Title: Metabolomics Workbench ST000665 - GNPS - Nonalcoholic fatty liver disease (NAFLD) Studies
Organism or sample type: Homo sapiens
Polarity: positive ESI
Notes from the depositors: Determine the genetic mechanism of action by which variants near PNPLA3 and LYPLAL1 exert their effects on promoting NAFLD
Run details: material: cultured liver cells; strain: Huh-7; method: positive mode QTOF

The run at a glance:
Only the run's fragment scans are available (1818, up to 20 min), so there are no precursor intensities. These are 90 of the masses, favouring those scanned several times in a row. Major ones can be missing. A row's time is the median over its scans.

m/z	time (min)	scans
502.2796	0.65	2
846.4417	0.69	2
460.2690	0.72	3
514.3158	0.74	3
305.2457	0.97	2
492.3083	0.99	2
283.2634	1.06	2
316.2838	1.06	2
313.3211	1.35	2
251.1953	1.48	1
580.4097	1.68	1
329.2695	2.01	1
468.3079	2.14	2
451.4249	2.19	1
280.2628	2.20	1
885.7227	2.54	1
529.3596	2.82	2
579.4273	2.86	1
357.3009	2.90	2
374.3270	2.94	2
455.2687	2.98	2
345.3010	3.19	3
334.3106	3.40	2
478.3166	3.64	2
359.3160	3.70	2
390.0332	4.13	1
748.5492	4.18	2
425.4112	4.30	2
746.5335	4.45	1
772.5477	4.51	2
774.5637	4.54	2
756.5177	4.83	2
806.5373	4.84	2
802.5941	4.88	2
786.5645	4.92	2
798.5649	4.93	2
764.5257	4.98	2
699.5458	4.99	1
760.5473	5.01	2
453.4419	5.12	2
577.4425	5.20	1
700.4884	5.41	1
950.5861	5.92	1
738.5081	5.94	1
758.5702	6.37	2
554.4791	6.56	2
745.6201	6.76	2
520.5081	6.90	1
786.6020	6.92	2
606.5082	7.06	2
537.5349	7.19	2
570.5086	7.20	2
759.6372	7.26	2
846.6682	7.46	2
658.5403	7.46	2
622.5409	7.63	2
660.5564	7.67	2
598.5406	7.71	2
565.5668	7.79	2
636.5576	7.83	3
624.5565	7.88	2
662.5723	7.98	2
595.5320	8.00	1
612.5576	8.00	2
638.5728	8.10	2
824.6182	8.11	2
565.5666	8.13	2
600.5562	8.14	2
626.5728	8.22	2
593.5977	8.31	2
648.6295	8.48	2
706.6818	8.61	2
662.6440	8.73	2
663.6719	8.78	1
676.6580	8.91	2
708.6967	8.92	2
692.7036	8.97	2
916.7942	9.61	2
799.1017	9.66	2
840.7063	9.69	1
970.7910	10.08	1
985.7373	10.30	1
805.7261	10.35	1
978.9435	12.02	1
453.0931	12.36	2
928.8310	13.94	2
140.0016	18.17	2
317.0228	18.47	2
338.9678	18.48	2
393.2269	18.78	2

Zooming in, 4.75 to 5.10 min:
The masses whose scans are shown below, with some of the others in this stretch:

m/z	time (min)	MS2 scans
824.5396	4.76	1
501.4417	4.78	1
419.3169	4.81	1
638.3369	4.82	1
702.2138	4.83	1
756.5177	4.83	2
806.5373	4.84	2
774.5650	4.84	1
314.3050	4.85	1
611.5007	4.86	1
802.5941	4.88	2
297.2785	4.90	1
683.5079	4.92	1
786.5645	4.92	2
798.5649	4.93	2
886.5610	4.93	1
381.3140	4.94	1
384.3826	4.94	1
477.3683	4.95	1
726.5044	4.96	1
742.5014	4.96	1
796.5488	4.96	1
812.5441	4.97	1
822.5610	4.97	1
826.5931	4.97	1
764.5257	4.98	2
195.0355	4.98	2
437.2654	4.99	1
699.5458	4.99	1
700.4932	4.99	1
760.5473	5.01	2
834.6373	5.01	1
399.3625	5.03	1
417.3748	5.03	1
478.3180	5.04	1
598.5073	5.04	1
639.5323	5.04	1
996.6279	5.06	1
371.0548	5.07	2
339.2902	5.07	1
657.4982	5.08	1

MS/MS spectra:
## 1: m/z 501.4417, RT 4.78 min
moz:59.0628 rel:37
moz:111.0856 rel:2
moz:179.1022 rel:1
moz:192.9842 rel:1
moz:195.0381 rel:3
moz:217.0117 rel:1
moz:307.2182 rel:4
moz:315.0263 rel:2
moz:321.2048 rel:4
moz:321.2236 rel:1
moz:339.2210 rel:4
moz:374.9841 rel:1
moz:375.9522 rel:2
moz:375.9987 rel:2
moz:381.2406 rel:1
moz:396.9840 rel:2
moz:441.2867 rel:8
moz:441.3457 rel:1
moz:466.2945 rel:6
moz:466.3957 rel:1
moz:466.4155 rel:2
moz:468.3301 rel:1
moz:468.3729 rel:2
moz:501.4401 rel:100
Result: Ion formula probably C32H57N2O2+. Another ion of the same compound would help confirm this.

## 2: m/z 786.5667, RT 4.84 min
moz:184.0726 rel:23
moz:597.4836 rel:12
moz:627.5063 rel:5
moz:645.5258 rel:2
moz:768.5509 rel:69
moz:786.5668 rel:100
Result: Ion formula probably C43H81NO9P+.
Peaks:
  184.0726: C5H15NO4P+
  597.4836: C32H70O7P+
  768.5509: C43H79NO8P+ (loss of H2O)
  786.5668: precursor

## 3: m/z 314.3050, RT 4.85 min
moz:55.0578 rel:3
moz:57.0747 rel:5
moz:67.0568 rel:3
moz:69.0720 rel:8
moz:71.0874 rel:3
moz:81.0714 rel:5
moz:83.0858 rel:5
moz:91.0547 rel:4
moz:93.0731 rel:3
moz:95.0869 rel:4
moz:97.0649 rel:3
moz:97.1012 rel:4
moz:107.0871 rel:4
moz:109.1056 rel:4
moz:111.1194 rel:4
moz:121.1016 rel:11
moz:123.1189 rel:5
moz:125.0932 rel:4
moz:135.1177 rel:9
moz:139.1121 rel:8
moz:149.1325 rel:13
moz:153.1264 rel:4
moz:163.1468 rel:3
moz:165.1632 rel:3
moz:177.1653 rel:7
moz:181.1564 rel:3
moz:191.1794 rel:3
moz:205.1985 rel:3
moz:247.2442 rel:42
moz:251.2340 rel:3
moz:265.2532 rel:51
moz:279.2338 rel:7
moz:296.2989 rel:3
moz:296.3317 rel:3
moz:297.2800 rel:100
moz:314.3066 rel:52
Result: Composition C19H40NO2+; not identified further.
Peaks:
  83.0858: C6H11+
  91.0547: C7H7+
  97.1012: C7H13+
  121.1016: C9H13+
  135.1177: C10H15+
  139.1121: C9H15O+
  149.1325: C11H17+
  247.2442: C18H31+
  265.2532: C18H33O+
  297.2800: C19H37O2+ (loss of NH3)
  314.3066: precursor

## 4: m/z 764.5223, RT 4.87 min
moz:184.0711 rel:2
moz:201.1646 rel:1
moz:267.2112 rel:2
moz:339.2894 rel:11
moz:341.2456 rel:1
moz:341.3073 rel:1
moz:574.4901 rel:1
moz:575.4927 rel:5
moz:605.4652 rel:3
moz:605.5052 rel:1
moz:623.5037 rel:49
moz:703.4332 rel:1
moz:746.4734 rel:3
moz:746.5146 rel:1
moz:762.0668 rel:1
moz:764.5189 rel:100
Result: Lipid: PE 38:6 (C43H74NO8P, [M+H]+). Only the total of carbons and double bonds is known.
Peaks:
  339.2894: C21H39O3+
  764.5189: precursor

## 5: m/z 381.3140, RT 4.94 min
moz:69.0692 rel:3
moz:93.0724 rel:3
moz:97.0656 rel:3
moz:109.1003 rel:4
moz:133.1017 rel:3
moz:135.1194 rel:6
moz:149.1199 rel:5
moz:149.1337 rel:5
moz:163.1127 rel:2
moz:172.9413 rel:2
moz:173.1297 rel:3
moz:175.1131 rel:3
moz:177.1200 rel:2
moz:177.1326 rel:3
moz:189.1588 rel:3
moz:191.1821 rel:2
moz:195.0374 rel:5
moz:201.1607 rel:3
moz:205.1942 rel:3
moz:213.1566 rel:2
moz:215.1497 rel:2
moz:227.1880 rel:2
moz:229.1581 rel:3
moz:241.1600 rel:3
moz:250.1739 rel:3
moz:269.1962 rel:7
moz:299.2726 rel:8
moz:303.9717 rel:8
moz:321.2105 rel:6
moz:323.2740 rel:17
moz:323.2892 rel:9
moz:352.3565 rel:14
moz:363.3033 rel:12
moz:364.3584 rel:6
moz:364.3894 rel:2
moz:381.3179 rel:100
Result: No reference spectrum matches. No formula scored well. Precursor loses H2O to 363.3033. By mass alone: 163.1127 C11H15O+, 149.1337 C11H17+, 133.1017 C10H13+, 97.0656 C6H9O+, 69.0692 C5H9+.

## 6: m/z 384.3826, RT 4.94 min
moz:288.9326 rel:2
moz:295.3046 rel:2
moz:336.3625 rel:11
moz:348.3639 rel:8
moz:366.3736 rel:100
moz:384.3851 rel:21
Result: Likely formula C24H49NO2 ([M+H]+, ion C24H50NO2+).
Possible structures for C24H49NO2 [M+H]+ (probability):
  19% 2-(hexylamino)octadec-4-ene-1,3-diol, CCCCCCCCCCCCCC=CC(O)C(CO)NCCCCCC
  81% none of these
Peaks:
  336.3625: C23H46N+ (loss of CH4O2)
  348.3639: C24H46N+ (loss of 2 H2O)
  366.3736: C24H48NO+ (loss of H2O)
  384.3851: precursor

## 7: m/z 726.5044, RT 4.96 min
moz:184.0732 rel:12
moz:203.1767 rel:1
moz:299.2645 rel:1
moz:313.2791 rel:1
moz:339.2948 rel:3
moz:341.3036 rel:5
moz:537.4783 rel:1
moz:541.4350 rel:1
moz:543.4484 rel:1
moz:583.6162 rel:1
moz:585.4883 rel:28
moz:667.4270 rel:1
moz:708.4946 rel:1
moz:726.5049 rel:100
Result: Composition C40H73NO8P+; not identified further. Class: Glycerophospholipids.
Peaks:
  184.0732: C5H15NO4P+
  339.2948: C24H37N+•
  585.4883: C38H65O4+
  726.5049: precursor

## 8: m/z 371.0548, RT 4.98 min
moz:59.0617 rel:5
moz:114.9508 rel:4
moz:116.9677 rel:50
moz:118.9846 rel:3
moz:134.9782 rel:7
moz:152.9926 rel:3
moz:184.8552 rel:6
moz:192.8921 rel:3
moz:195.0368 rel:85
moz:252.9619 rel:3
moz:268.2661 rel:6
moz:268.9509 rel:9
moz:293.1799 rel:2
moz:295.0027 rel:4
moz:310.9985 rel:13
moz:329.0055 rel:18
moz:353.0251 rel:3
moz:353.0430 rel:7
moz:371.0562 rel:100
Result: Likely metal adduct ion.

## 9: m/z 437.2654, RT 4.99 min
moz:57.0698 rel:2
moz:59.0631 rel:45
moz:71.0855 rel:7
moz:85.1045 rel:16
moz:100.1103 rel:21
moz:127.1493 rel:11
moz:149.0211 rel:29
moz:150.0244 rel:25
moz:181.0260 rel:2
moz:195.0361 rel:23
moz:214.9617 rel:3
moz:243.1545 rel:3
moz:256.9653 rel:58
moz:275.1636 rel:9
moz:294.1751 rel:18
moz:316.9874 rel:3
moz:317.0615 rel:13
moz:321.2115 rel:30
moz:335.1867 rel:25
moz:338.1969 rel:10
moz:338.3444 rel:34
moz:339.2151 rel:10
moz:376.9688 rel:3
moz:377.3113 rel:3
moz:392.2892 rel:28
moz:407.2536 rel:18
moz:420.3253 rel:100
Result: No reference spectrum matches. No formula scored well. By mass alone: 127.1493 C9H19+, 71.0855 C5H11+.

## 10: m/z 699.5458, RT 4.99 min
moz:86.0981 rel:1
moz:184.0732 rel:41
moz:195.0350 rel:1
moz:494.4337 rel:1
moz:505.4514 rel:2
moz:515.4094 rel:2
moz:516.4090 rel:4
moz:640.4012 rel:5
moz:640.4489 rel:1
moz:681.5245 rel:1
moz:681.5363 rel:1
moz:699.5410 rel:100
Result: sphingomyelin; SM 34:3;O2; C39H75N2O6P; [M+H]+.
Peaks:
  184.0732: C5H15NO4P+
  699.5410: precursor

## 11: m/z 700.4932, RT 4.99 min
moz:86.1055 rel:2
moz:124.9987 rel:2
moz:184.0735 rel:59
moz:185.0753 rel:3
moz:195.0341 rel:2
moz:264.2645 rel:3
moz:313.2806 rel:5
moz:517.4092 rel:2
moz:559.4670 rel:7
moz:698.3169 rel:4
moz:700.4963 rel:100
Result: Composition C38H71NO8P+; not identified further. Class: Glycerophospholipids.
Peaks:
  184.0735: C5H15NO4P+
  700.4963: precursor

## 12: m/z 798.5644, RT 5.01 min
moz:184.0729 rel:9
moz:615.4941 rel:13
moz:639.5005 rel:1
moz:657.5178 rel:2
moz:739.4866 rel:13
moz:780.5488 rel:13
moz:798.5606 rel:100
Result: Ion formula probably C44H81NO9P+.

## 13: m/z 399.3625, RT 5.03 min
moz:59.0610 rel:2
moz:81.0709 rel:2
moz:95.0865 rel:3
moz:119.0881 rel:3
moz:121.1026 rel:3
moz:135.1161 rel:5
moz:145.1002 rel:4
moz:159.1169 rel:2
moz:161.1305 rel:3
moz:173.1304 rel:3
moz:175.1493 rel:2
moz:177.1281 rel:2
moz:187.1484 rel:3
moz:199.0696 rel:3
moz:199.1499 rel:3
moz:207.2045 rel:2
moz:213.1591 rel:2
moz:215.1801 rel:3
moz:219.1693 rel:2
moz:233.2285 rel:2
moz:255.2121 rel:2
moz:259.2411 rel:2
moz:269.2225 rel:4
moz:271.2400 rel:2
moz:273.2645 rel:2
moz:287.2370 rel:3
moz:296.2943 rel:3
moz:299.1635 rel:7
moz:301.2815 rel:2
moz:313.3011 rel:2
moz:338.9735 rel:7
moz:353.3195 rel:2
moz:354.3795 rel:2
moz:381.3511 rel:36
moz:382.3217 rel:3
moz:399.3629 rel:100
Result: Composition C28H47O+; not identified further.
Possible structures for C28H46O [M+H]+ (probability):
  25% Dihydrotachysterol, CC1CCC(O)CC1=CC=C1CCCC2(C)C1CCC2C(C)C=CC(C)C(C)C
  10% campesta-7,22E-dien-3beta-ol, CC(C)C(C)C=CC(C)C1CCC2C3=CCC4CC(O)CCC4(C)C3CCC21C
  6% fecosterol, C=C(CCC(C)C1CCC2C3=C(CCC21C)C1(C)CCC(O)CC1CC3)C(C)C
  59% none of these
Peaks:
  81.0709: C6H9+
  95.0865: C7H11+
  121.1026: C9H13+
  159.1169: C12H15+
  175.1493: C13H19+
  177.1281: C12H17O+
  187.1484: C14H19+
  199.1499: C15H19+
  215.1801: C16H23+
  233.2285: C17H29+
  255.2121: C19H27+
  259.2411: C19H31+
  287.2370: C20H31O+
  353.3195: C26H41+ (loss of C2H6O)
  381.3511: C28H45+ (loss of H2O)
  399.3629: precursor

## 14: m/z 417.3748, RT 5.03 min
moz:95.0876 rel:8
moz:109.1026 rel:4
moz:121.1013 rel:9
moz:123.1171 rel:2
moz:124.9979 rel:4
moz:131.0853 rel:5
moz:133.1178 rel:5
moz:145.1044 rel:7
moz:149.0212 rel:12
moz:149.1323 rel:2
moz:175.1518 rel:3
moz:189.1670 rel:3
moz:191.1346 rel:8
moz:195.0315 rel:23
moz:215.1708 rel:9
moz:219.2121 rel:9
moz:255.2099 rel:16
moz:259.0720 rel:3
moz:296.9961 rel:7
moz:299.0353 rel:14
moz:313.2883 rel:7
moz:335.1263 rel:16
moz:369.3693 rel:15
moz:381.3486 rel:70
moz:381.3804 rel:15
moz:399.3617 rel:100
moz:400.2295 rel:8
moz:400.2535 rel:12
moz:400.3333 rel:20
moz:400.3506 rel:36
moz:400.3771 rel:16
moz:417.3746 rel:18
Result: Ion formula probably C28H49O2+.

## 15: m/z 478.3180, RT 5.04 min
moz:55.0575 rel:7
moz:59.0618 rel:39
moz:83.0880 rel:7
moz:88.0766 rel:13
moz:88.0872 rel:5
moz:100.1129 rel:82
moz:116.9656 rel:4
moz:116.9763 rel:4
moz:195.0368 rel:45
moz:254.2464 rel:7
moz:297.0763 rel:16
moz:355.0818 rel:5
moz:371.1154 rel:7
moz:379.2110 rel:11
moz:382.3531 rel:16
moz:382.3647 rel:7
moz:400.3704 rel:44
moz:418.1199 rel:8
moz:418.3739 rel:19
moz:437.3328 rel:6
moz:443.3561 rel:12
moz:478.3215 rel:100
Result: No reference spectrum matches. No formula scored well. By mass alone: 100.1129 C6H14N+, 88.0872 C3H10N3+, 88.0766 C4H10NO+.

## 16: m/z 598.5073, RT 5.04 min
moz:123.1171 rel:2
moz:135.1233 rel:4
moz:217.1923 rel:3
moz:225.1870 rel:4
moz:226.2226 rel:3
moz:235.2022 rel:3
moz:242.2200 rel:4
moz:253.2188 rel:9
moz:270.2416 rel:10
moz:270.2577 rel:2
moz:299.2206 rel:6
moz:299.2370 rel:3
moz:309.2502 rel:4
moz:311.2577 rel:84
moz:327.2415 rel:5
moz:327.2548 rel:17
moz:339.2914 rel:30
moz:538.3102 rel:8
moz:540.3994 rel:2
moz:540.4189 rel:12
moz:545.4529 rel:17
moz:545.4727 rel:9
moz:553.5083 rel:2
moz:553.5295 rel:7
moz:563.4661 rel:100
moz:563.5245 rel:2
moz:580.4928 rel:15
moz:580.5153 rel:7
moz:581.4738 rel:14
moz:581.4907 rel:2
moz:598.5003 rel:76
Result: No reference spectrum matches. Ranked ion formulas (unconfirmed): C35H68NO6+ 0.73. If right, neutral C35H67NO6, [M+H]+. Under C35H68NO6+: assigned product ions: 580.4928 C35H66NO5+, 563.4661 C35H63O5+, 339.2914 C21H39O3+, 327.2548 C19H35O4+, 311.2577 C19H35O3+, 299.2206 C17H31O4+, 253.2188 C16H29O2+.

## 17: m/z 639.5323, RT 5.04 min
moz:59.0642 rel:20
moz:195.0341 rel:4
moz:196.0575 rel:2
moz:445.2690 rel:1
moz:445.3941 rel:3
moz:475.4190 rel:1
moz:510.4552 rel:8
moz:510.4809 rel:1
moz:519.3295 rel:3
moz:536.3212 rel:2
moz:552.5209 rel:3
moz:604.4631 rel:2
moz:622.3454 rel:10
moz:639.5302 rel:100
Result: Composition C37H71N2O6+; not identified further. Another ion of the same compound would help confirm this.

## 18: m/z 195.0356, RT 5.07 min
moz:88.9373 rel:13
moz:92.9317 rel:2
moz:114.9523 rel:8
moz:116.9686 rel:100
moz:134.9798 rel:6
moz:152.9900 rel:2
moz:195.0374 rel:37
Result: Likely inorganic or metal-containing ion.

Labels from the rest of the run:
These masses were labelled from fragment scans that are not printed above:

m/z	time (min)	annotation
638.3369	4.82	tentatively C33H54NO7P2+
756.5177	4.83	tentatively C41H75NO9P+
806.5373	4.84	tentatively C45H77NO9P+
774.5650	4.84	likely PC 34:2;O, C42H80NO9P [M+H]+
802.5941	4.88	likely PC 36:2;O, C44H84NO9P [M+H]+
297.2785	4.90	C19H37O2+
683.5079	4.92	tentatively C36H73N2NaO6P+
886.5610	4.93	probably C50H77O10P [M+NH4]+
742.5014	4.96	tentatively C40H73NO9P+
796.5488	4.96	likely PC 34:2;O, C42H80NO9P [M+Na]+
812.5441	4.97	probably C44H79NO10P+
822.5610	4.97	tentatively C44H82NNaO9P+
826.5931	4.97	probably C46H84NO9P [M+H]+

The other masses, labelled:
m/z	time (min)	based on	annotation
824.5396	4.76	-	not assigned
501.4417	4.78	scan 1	tentatively C32H57N2O2+
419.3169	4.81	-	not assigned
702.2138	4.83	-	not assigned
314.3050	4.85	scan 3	C19H40NO2+
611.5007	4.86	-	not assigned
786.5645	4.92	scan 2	tentatively C43H81NO9P+
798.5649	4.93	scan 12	tentatively C44H81NO9P+
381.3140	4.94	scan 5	not assigned
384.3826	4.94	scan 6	probably C24H49NO2 [M+H]+
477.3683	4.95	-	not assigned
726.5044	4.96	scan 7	C40H73NO8P+
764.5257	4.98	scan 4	PE 38:6, C43H74NO8P [M+H]+
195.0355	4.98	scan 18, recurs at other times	probably an inorganic or metal-containing ion (perhaps background, or a peak's tail)
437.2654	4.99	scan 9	not assigned
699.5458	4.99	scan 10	SM 34:3;O2, C39H75N2O6P [M+H]+
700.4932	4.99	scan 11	C38H71NO8P+
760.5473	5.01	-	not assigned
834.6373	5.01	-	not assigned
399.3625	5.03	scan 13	C28H47O+
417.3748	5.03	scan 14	tentatively C28H49O2+
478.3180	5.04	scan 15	not assigned
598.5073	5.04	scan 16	not assigned
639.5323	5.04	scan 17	probably C37H71N2O6+
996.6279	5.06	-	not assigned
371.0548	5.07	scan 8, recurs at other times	probably a metal adduct ion (perhaps background, or a peak's tail)
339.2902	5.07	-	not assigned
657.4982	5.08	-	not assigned